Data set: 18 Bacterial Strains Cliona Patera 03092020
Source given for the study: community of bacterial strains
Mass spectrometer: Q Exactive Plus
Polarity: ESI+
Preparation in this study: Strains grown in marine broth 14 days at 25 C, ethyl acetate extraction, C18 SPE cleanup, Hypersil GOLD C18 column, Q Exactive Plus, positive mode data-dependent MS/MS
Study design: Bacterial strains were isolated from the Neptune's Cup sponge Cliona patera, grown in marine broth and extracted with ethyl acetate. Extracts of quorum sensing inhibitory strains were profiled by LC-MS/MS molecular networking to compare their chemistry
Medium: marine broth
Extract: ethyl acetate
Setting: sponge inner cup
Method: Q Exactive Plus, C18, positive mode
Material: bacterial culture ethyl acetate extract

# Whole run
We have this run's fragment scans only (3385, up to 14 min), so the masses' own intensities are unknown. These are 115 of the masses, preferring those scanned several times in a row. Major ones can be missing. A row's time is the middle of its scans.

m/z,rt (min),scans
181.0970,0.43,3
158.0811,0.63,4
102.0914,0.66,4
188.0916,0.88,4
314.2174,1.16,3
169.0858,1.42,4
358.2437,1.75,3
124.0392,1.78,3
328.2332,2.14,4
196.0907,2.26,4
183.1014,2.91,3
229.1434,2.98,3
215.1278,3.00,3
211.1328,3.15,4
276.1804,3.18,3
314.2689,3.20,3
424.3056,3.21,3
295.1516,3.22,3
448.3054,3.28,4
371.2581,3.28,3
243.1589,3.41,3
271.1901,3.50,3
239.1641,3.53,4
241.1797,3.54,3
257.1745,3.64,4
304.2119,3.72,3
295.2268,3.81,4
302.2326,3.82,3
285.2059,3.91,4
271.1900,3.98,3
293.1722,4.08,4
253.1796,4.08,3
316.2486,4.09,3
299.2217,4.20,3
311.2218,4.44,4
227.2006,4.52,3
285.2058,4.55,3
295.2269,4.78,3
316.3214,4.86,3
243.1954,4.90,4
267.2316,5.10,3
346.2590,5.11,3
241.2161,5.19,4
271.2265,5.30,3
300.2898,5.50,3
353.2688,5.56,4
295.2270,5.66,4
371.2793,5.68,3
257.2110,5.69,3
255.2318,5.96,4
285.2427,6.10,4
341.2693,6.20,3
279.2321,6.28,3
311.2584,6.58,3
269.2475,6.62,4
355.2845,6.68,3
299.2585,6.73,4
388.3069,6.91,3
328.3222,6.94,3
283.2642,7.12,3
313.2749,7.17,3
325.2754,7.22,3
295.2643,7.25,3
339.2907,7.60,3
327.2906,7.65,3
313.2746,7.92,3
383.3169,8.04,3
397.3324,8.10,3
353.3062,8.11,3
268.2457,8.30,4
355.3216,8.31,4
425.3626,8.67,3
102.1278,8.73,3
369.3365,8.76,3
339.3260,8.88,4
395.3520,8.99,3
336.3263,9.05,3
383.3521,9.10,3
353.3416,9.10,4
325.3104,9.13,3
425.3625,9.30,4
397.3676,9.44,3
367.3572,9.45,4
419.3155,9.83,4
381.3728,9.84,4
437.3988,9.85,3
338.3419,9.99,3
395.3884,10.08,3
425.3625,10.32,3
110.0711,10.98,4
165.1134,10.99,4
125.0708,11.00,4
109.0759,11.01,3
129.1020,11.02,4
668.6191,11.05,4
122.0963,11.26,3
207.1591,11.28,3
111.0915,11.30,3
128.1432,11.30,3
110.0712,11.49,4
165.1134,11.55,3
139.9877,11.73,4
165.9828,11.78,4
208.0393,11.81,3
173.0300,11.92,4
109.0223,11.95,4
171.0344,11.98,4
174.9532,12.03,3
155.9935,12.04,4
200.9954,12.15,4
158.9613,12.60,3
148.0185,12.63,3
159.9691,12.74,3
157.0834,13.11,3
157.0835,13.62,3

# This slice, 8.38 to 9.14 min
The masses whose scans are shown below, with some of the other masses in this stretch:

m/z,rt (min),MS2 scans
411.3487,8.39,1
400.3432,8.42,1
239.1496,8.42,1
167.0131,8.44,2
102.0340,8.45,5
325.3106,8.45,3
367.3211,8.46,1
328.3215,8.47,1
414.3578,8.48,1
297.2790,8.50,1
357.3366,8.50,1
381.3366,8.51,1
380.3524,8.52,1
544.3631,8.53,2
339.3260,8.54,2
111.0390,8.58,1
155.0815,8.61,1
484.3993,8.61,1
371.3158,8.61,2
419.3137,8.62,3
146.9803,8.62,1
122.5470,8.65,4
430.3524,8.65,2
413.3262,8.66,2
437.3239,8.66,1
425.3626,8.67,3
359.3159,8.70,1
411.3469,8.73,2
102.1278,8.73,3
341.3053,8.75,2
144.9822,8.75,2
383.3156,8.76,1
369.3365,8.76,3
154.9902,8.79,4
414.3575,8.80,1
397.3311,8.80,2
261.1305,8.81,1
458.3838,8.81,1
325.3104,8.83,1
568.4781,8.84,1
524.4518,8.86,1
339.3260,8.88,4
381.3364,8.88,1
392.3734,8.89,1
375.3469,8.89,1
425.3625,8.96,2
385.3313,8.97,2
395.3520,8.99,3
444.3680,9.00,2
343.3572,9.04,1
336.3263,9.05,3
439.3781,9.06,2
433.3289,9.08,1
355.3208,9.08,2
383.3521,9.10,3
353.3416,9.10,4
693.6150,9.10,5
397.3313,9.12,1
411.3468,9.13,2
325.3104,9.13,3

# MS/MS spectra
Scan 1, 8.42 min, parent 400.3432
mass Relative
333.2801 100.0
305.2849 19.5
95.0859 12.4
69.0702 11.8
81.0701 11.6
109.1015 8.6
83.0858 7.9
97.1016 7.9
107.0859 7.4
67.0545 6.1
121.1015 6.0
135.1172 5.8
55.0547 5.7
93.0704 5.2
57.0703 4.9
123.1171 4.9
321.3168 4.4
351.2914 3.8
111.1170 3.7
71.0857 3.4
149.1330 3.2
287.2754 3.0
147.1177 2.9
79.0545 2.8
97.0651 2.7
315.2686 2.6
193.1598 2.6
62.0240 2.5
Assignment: A weak lead: FA 22:2;O2 methyl ester, C23H42O4, [M+NH4]+. Estimated probability 0.51.
Peak formulas, by exact mass:
  333.2801 C22H37O2+
  321.3168 C22H41O+ (loss of CH5NO3)
  305.2849 C21H37O+
  135.1172 C10H15+
  123.1171 C9H15+
  109.1015 C8H13+
  107.0859 C8H11+
  97.1016 C7H13+
  95.0859 C7H11+
  93.0704 C7H9+
  83.0858 C6H11+
  81.0701 C6H9+
  69.0702 C5H9+
  67.0545 C5H7+
  57.0703 C4H9+
  55.0547 C4H7+

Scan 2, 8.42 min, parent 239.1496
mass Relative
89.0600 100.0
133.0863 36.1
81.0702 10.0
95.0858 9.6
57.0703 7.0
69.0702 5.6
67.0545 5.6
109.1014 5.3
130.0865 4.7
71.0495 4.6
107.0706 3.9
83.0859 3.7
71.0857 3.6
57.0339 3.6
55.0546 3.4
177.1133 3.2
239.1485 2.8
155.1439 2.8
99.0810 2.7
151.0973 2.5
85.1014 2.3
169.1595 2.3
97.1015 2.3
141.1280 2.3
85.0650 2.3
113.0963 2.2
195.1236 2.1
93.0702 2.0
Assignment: [M+H]+ of C10H22O6, probably pentaethylene glycol, OCCOCCOCCOCCOCCO. Estimated probability 0.86. Likely class: Organooxygen compounds.
Structure candidates for C10H22O6 [M+H]+, most likely first:
  pentaethylene glycol, OCCOCCOCCOCCOCCO (0.86)
  something else (0.14)
Peak formulas, by exact mass:
  239.1485 precursor
  133.0863 C6H13O3+ (piece *CCOCCOCCO)
  109.1014 C8H13+
  95.0858 C7H11+
  89.0600 C4H9O2+ (piece *CCOCCO)
  81.0702 C6H9+
  71.0495 C4H7O+
  69.0702 C5H9+
  67.0545 C5H7+
  57.0703 C4H9+

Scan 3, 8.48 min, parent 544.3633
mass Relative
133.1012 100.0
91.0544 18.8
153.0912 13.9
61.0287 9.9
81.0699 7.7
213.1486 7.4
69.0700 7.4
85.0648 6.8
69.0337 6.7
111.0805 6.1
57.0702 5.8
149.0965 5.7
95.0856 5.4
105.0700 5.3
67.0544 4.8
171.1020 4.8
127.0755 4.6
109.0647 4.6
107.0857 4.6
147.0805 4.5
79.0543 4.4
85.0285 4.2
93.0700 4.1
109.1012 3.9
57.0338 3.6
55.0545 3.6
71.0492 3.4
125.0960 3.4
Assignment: Likely formula C32H46O6 ([M+NH4]+, ion C32H50NO6+). Estimated probability 0.74.
Peak formulas, by exact mass:
  213.1486 C12H21O3+
  171.1020 C9H15O3+
  153.0912 C9H13O2+
  149.0965 C10H13O+
  147.0805 C10H11O+
  133.1012 C10H13+
  127.0755 C7H11O2+
  111.0805 C7H11O+
  109.0647 C7H9O+
  107.0857 C8H11+
  105.0700 C8H9+
  95.0856 C7H11+
  93.0700 C7H9+
  91.0544 C7H7+
  85.0648 C5H9O+
  85.0285 C4H5O2+
  81.0699 C6H9+
  79.0543 C6H7+
  69.0700 C5H9+
  69.0337 C4H5O+
  67.0544 C5H7+
  61.0287 C2H5O2+
  57.0702 C4H9+

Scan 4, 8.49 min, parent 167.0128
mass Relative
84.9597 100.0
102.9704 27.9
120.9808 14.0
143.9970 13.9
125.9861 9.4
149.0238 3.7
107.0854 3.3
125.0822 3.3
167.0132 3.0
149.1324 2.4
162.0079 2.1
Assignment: Reads as inorganic or metal-containing ion. Estimated probability 0.80.

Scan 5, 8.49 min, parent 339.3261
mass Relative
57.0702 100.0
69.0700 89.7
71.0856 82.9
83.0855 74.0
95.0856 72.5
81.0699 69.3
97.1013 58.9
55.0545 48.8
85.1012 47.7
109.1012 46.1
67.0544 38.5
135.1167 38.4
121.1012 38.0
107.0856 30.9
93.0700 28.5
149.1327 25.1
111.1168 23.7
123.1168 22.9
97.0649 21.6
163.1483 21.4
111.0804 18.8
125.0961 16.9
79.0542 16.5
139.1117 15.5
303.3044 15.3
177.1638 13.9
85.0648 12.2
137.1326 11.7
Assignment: Likely formula C22H44O3 ([M+H-H2O]+, ion C22H43O2+). Estimated probability 0.83. Likely class: Fatty Acyls.
Peak formulas, by exact mass:
  303.3044 C22H39+ (loss of 2 H2O)
  177.1638 C13H21+
  163.1483 C12H19+
  149.1327 C11H17+
  139.1117 C9H15O+
  137.1326 C10H17+
  135.1167 C10H15+
  125.0961 C8H13O+
  123.1168 C9H15+
  111.1168 C8H15+
  111.0804 C7H11O+
  109.1012 C8H13+
  107.0856 C8H11+
  97.1013 C7H13+
  97.0649 C6H9O+
  95.0856 C7H11+
  93.0700 C7H9+
  85.1012 C6H13+
  85.0648 C5H9O+
  83.0855 C6H11+
  81.0699 C6H9+
  79.0542 C6H7+
  71.0856 C5H11+
  69.0700 C5H9+
  67.0544 C5H7+
  57.0702 C4H9+
  55.0545 C4H7+

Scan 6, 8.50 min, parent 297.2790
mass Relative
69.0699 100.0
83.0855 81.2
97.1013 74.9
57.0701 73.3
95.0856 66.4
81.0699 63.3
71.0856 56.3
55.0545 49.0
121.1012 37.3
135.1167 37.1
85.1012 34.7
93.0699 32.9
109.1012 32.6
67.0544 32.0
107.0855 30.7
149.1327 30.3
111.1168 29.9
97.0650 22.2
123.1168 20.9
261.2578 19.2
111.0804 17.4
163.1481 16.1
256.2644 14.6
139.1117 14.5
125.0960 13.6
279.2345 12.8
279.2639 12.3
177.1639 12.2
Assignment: A weak lead: FA 18:1 methyl ester, C19H36O2, [M+H]+. Estimated probability 0.64.
Peak formulas, by exact mass:
  261.2578 C19H33+ (loss of 2 H2O)
  163.1481 C12H19+
  149.1327 C11H17+
  139.1117 C9H15O+
  135.1167 C10H15+
  125.0960 C8H13O+
  123.1168 C9H15+
  111.1168 C8H15+
  111.0804 C7H11O+
  109.1012 C8H13+
  107.0855 C8H11+
  97.1013 C7H13+
  97.0650 C6H9O+
  95.0856 C7H11+
  93.0699 C7H9+
  85.1012 C6H13+
  83.0855 C6H11+
  81.0699 C6H9+
  71.0856 C5H11+
  69.0699 C5H9+
  67.0544 C5H7+
  57.0701 C4H9+
  55.0545 C4H7+

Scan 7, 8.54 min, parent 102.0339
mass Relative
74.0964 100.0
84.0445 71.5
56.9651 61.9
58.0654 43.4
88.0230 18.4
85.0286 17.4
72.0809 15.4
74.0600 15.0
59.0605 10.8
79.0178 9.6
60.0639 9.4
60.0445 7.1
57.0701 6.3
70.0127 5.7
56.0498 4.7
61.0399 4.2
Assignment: No annotation.

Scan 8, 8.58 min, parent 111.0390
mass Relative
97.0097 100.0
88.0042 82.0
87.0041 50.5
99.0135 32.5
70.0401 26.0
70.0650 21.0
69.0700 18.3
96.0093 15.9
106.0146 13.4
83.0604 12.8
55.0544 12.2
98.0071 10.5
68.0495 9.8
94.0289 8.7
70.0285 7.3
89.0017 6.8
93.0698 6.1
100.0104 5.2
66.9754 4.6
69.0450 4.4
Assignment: Unknown.

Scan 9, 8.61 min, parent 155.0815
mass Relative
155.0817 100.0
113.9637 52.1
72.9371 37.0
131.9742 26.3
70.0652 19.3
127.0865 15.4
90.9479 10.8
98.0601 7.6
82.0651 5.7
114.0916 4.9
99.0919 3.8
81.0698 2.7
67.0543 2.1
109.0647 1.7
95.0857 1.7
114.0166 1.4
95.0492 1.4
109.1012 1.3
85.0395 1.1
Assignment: Composition C7H11N2O2+; not identified further.

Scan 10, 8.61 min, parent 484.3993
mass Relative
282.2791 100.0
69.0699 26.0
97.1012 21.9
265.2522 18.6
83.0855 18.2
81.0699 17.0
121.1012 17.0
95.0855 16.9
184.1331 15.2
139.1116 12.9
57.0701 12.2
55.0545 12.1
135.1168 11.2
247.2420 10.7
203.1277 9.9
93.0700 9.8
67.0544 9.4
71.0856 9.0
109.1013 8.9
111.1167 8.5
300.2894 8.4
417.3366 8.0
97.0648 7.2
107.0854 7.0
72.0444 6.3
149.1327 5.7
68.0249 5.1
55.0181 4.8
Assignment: Tentative composition C28H54NO5+. Estimated probability 0.61.
Peak formulas, by exact mass:
  417.3366 C27H45O3+
  300.2894 C18H38NO2+
  282.2791 C18H36NO+
  265.2522 C18H33O+
  247.2420 C18H31+
  203.1277 C10H19O4+
  184.1331 C10H18NO2+
  149.1327 C11H17+
  139.1116 C9H15O+
  135.1168 C10H15+
  111.1167 C8H15+
  109.1013 C8H13+
  107.0854 C8H11+
  97.1012 C7H13+
  97.0648 C6H9O+
  95.0855 C7H11+
  93.0700 C7H9+
  83.0855 C6H11+
  81.0699 C6H9+
  72.0444 C3H6NO+
  71.0856 C5H11+
  69.0699 C5H9+
  67.0544 C5H7+
  57.0701 C4H9+
  55.0545 C4H7+
  55.0181 C3H3O+

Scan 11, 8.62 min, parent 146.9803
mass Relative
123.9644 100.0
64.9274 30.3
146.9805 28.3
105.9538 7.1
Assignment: Likely magnesium adduct ion: MgC2H4N2O2Cl+. Estimated probability 0.69.

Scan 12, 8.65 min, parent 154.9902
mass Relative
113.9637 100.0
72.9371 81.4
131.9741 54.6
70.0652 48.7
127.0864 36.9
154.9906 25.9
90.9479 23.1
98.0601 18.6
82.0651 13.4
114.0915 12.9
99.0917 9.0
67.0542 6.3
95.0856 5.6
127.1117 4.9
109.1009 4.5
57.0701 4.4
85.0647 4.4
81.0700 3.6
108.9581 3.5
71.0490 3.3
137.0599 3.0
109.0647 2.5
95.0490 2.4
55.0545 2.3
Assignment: Likely iron adduct ion: FeC4H7N2O+. Estimated probability 0.95.

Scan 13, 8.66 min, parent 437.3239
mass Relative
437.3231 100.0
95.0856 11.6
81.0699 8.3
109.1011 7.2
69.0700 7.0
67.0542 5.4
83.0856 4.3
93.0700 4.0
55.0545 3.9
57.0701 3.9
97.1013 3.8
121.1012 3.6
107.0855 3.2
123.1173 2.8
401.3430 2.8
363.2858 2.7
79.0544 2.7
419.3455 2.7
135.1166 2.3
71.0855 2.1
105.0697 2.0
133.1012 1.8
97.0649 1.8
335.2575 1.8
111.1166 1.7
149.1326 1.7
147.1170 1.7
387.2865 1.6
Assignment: Tentative composition C24H46NaO5+. This ion alone may not settle the call. Estimated probability 0.84.
Peak formulas, by exact mass:
  437.3231 precursor
  363.2858 C21H40NaO3+ (loss of C3H6O2)
  149.1326 C11H17+
  147.1170 C11H15+
  135.1166 C10H15+
  133.1012 C10H13+
  123.1173 C9H15+
  111.1166 C8H15+
  109.1011 C8H13+
  107.0855 C8H11+
  105.0697 C8H9+
  97.1013 C7H13+
  97.0649 C6H9O+
  95.0856 C7H11+
  93.0700 C7H9+
  83.0856 C6H11+
  81.0699 C6H9+
  79.0544 C6H7+
  71.0855 C5H11+
  69.0700 C5H9+
  67.0542 C5H7+
  57.0701 C4H9+
  55.0545 C4H7+

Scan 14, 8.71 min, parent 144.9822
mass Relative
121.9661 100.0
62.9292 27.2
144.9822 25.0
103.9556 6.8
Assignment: Reads as inorganic or metal-containing ion. Estimated probability 0.80.

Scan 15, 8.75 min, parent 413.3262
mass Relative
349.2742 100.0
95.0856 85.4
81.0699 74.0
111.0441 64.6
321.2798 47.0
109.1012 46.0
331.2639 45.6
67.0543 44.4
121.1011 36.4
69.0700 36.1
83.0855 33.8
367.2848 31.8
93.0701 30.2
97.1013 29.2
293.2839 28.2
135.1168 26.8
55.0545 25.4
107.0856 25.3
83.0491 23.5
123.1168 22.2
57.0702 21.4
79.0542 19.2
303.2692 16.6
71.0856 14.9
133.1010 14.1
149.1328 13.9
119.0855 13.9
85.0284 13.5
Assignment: Likely formula C24H44O5 ([M+H]+, ion C24H45O5+). Estimated probability 0.87.
Structure candidates for C24H44O5 [M+H]+, most likely first:
  CCCCCCCCCCCCCCCCC1(OC)C=CC(CC(=O)OC)OO1 (0.28)
  something else (0.72)
Peak formulas, by exact mass:
  367.2848 C22H39O4+ (loss of C2H6O)
  349.2742 C22H37O3+
  331.2639 C22H35O2+
  321.2798 C21H37O2+ (loss of C3H8O3)
  303.2692 C21H35O+
  293.2839 C20H37O+
  149.1328 C11H17+
  135.1168 C10H15+
  133.1010 C10H13+
  123.1168 C9H15+
  119.0855 C9H11+
  111.0441 C6H7O2+
  109.1012 C8H13+
  107.0856 C8H11+
  97.1013 C7H13+
  95.0856 C7H11+
  93.0701 C7H9+
  85.0284 C4H5O2+
  83.0855 C6H11+
  83.0491 C5H7O+
  81.0699 C6H9+
  79.0542 C6H7+
  71.0856 C5H11+
  69.0700 C5H9+
  67.0543 C5H7+
  57.0702 C4H9+
  55.0545 C4H7+

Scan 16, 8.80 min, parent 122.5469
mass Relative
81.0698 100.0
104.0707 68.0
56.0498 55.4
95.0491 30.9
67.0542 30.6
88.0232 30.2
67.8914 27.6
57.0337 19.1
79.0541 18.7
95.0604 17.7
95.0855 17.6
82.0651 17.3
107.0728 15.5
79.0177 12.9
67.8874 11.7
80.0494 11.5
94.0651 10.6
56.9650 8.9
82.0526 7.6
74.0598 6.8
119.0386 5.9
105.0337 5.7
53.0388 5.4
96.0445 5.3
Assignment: No annotation.

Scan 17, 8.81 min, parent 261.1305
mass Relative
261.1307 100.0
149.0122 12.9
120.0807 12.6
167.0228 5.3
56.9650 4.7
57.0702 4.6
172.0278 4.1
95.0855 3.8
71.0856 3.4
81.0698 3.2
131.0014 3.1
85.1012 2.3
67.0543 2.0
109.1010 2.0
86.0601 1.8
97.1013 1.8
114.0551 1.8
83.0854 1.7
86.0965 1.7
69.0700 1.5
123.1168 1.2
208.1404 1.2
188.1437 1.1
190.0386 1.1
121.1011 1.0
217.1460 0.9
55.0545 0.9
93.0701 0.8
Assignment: Low-mass fragments fit 123.1168 C9H15+, 120.0807 C8H10N+, 114.0551 C5H8NO2+, 109.1010 C8H13+, 97.1013 C7H13+, 95.0855 C7H11+, 93.0701 C7H9+, 86.0965 C5H12N+, 86.0601 C4H8NO+, 85.1012 C6H13+, 83.0854 C6H11+, 81.0698 C6H9+, 71.0856 C5H11+, 69.0700 C5H9+, 67.0543 C5H7+, 57.0702 C4H9+, 55.0545 C4H7+.

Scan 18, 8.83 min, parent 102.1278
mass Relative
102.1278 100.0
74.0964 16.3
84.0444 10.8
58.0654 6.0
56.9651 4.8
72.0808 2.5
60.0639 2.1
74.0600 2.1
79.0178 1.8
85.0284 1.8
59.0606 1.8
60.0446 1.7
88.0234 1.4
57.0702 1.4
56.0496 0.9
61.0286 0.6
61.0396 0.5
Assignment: [M+H]+ of C6H15N, probably Triethylamine, CCN(CC)CC.

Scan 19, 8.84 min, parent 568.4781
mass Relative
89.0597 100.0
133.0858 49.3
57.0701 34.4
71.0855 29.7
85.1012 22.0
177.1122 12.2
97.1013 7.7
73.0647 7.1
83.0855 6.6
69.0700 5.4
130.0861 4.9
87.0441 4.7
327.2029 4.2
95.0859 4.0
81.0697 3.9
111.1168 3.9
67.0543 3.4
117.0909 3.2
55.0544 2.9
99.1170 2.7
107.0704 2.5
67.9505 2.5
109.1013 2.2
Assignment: Tentatively CCCCCCCCCCCCCCCCOCCOCCOCCOCCOCCOCCOCCO or a related isomer (C30H62O8, [M+NH4]+). Estimated probability 0.65. Likely class: Organooxygen compounds.
Peak formulas, by exact mass:
  327.2029 C14H31O8+
  97.1013 C7H13+
  95.0859 C7H11+
  87.0441 C4H7O2+
  85.1012 C6H13+
  83.0855 C6H11+
  73.0647 C4H9O+
  71.0855 C5H11+
  69.0700 C5H9+
  57.0701 C4H9+

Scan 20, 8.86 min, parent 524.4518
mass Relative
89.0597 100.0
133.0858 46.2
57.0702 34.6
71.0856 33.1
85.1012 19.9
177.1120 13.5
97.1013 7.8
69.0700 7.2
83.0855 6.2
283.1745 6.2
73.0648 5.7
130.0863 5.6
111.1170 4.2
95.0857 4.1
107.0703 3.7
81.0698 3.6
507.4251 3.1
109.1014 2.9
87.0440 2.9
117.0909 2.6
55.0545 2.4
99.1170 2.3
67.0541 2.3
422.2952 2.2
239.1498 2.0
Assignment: Tentatively CCCCCCCCCCCCCCCCOCCOCCOCCOCCOCCOCCO or a related isomer (C28H58O7, [M+NH4]+). Estimated probability 0.66. Likely class: Organooxygen compounds.
Peak formulas, by exact mass:
  283.1745 C12H27O7+
  111.1170 C8H15+
  97.1013 C7H13+
  95.0857 C7H11+
  85.1012 C6H13+
  83.0855 C6H11+
  73.0648 C4H9O+
  71.0856 C5H11+
  69.0700 C5H9+
  57.0702 C4H9+

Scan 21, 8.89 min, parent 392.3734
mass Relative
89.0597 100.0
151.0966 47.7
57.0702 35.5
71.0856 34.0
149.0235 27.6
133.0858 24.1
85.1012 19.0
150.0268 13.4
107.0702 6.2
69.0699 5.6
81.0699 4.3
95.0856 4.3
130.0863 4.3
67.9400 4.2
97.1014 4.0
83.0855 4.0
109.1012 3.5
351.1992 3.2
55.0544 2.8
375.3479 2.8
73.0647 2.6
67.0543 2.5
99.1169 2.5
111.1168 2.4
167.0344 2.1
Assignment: Tentatively 2-[2-(2-hexadecoxyethoxy)ethoxy]ethanol, CCCCCCCCCCCCCCCCOCCOCCOCCO or a related isomer (C22H46O4, [M+NH4]+). Estimated probability 0.51.
Peak formulas, by exact mass:
  151.0966 C6H15O4+
  107.0702 C4H11O3+
  95.0856 C7H11+
  85.1012 C6H13+
  81.0699 C6H9+
  71.0856 C5H11+
  69.0699 C5H9+
  57.0702 C4H9+

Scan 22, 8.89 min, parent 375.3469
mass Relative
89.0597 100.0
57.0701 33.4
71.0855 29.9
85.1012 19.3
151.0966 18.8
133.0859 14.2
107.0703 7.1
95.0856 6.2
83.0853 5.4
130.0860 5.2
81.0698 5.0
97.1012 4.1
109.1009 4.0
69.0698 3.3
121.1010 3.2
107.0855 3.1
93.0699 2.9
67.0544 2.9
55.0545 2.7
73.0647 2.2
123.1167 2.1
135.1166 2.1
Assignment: Elutes with scan 21, and together they fit one molecule, C22H46O4, as [M+NH4]+ there and [M+H]+ here. Without that clue: Tentatively 1-[2-[2-(2-butoxyethoxy)ethoxy]ethoxy]dodecane, CCCCCCCCCCCCOCCOCCOCCOCCCC or a related isomer (C22H46O4, [M+H]+). Estimated probability 0.61. Likely class: Organooxygen compounds.
Peak formulas, by exact mass:
  151.0966 C6H15O4+
  109.1009 C8H13+
  107.0703 C4H11O3+
  97.1012 C7H13+
  95.0856 C7H11+
  85.1012 C6H13+
  83.0853 C6H11+
  81.0698 C6H9+
  71.0855 C5H11+
  57.0701 C4H9+

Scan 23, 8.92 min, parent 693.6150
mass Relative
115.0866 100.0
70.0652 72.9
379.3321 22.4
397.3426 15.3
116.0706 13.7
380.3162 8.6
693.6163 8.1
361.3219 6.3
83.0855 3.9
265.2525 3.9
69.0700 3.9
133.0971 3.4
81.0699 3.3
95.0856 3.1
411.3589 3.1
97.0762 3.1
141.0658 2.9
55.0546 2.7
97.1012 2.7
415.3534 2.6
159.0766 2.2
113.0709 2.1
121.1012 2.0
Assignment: Likely formula C42H80N2O5 ([M+H]+, ion C42H81N2O5+). Estimated probability 0.98.
Structure candidates for C42H80N2O5 [M+H]+, most likely first:
  CCCCCCCCCCCCCCCC(CC(=O)NC(CCCN)C(=O)O)OC(=O)CCCCCCCCCC1CC1CCCCCC (0.24)
  CCCCCCCCCC=CCCCCCCCC(=O)OC(CCCCCCCCC)CCCCCCCC(=O)NC(CCCN)C(=O)O (0.03)
  CCCCCCCCC=CCCCCCCCCC(=O)OC(CCCCCCCCCCCCCCC)CC(=O)NC(CCCN)C(=O)O (in silico) (0.03)
  something else (0.70)
Peak formulas, by exact mass:
  693.6163 precursor
  397.3426 C23H45N2O3+
  380.3162 C23H42NO3+
  379.3321 C23H43N2O2+
  361.3219 C23H41N2O+
  116.0706 C5H10NO2+
  115.0866 C5H11N2O+
  70.0652 C4H8N+

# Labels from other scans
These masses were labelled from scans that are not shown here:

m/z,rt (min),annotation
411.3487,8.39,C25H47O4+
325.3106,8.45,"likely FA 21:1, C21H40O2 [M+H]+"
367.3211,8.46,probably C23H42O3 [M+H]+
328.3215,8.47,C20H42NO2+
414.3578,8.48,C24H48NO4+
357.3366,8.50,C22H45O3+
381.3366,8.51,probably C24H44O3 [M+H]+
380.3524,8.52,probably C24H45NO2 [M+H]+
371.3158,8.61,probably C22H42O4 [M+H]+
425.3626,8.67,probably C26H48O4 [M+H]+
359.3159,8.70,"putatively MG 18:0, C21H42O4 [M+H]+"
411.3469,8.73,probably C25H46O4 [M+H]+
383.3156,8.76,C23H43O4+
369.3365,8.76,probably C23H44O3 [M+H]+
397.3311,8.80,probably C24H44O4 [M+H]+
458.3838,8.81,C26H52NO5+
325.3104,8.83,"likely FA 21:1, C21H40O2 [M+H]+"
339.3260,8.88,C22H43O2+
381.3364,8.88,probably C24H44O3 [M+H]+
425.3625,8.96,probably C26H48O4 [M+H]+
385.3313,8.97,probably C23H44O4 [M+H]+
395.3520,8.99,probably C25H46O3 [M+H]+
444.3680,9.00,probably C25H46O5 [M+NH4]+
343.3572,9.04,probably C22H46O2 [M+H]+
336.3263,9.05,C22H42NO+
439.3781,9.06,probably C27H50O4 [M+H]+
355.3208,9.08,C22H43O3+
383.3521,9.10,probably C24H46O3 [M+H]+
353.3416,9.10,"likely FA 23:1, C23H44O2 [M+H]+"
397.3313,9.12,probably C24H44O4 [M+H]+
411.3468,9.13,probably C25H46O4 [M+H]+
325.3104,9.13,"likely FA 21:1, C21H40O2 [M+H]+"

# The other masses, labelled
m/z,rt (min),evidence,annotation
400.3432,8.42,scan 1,"tentatively FA 22:2;O2 methyl ester, C23H42O4 [M+NH4]+"
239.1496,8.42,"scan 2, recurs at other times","likely pentaethylene glycol, C10H22O6 [M+H]+, usually a lab contaminant (perhaps background, or a peak's tail)"
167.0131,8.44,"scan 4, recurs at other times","probably an inorganic or metal-containing ion (perhaps background, or a peak's tail)"
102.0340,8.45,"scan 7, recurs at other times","unlabelled (perhaps background, or a peak's tail)"
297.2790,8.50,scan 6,"tentatively FA 18:1 methyl ester, C19H36O2 [M+H]+"
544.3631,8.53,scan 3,probably C32H46O6 [M+NH4]+
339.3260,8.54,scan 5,probably C22H44O3 [M+H-H2O]+
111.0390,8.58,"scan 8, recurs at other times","unlabelled (perhaps background, or a peak's tail)"
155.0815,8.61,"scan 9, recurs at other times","probably C7H11N2O2+ (perhaps background, or a peak's tail)"
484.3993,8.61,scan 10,tentatively C28H54NO5+
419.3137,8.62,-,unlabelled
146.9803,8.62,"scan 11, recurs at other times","probably a magnesium adduct ion (perhaps background, or a peak's tail)"
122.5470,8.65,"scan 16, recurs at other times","unlabelled (perhaps background, or a peak's tail)"
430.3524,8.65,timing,probably [M+NH4]+ of the molecule that gives 413.3262 (C24H44O5)
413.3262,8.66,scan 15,probably C24H44O5 [M+H]+
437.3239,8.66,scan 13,tentatively C24H46NaO5+
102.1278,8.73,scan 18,"likely Triethylamine, C6H15N [M+H]+, usually a lab contaminant"
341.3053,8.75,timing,probably [M+H-H2O]+ of the molecule that gives 359.3159 (putatively MG 18:0)
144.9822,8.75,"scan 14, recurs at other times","probably an inorganic or metal-containing ion (perhaps background, or a peak's tail)"
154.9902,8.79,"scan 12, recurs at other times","probably an iron adduct ion (perhaps background, or a peak's tail)"
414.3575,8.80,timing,probably [M+NH4]+ of the molecule that gives 397.3311 (C24H44O4)
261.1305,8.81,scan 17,unlabelled
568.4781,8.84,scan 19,"tentatively CCCCCCCCCCCCCCCCOCCOCCOCCOCCOCCOCCOCCO or an isomer, C30H62O8 [M+NH4]+, usually a lab contaminant"
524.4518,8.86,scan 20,"tentatively CCCCCCCCCCCCCCCCOCCOCCOCCOCCOCCOCCO or an isomer, C28H58O7 [M+NH4]+, usually a lab contaminant"
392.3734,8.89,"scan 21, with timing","tentatively 2-[2-(2-hexadecoxyethoxy)ethoxy]ethanol or an isomer, C22H46O4 [M+NH4]+, usually a lab contaminant, though it may just be [M+NH4]+ of the molecule that gives 375.3469 (C22H46O4), usually a lab contaminant"
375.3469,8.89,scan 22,"tentatively 1-[2-[2-(2-butoxyethoxy)ethoxy]ethoxy]dodecane or an isomer, C22H46O4 [M+H]+, usually a lab contaminant"
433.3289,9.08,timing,probably [M+Na]+ of the molecule that gives 411.3468 (C25H46O4)
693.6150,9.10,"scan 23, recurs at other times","probably C42H80N2O5 [M+H]+ (perhaps background, or a peak's tail)"

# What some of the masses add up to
- At 8.66 min, 2 masses probably come from one molecule, C24H44O5: 413.3262 [M+H]+ and 430.3524 [M+NH4]+.
- At 8.70 min, 2 masses probably come from one molecule, putatively MG 18:0 (C21H42O4): 359.3159 [M+H]+ and 341.3053 [M+H-H2O]+.
- At 8.80 min, 2 masses probably come from one molecule, C24H44O4: 397.3311 [M+H]+ and 414.3575 [M+NH4]+.
- At 9.13 min, 2 masses probably come from one molecule, C25H46O4: 411.3468 [M+H]+ and 433.3289 [M+Na]+.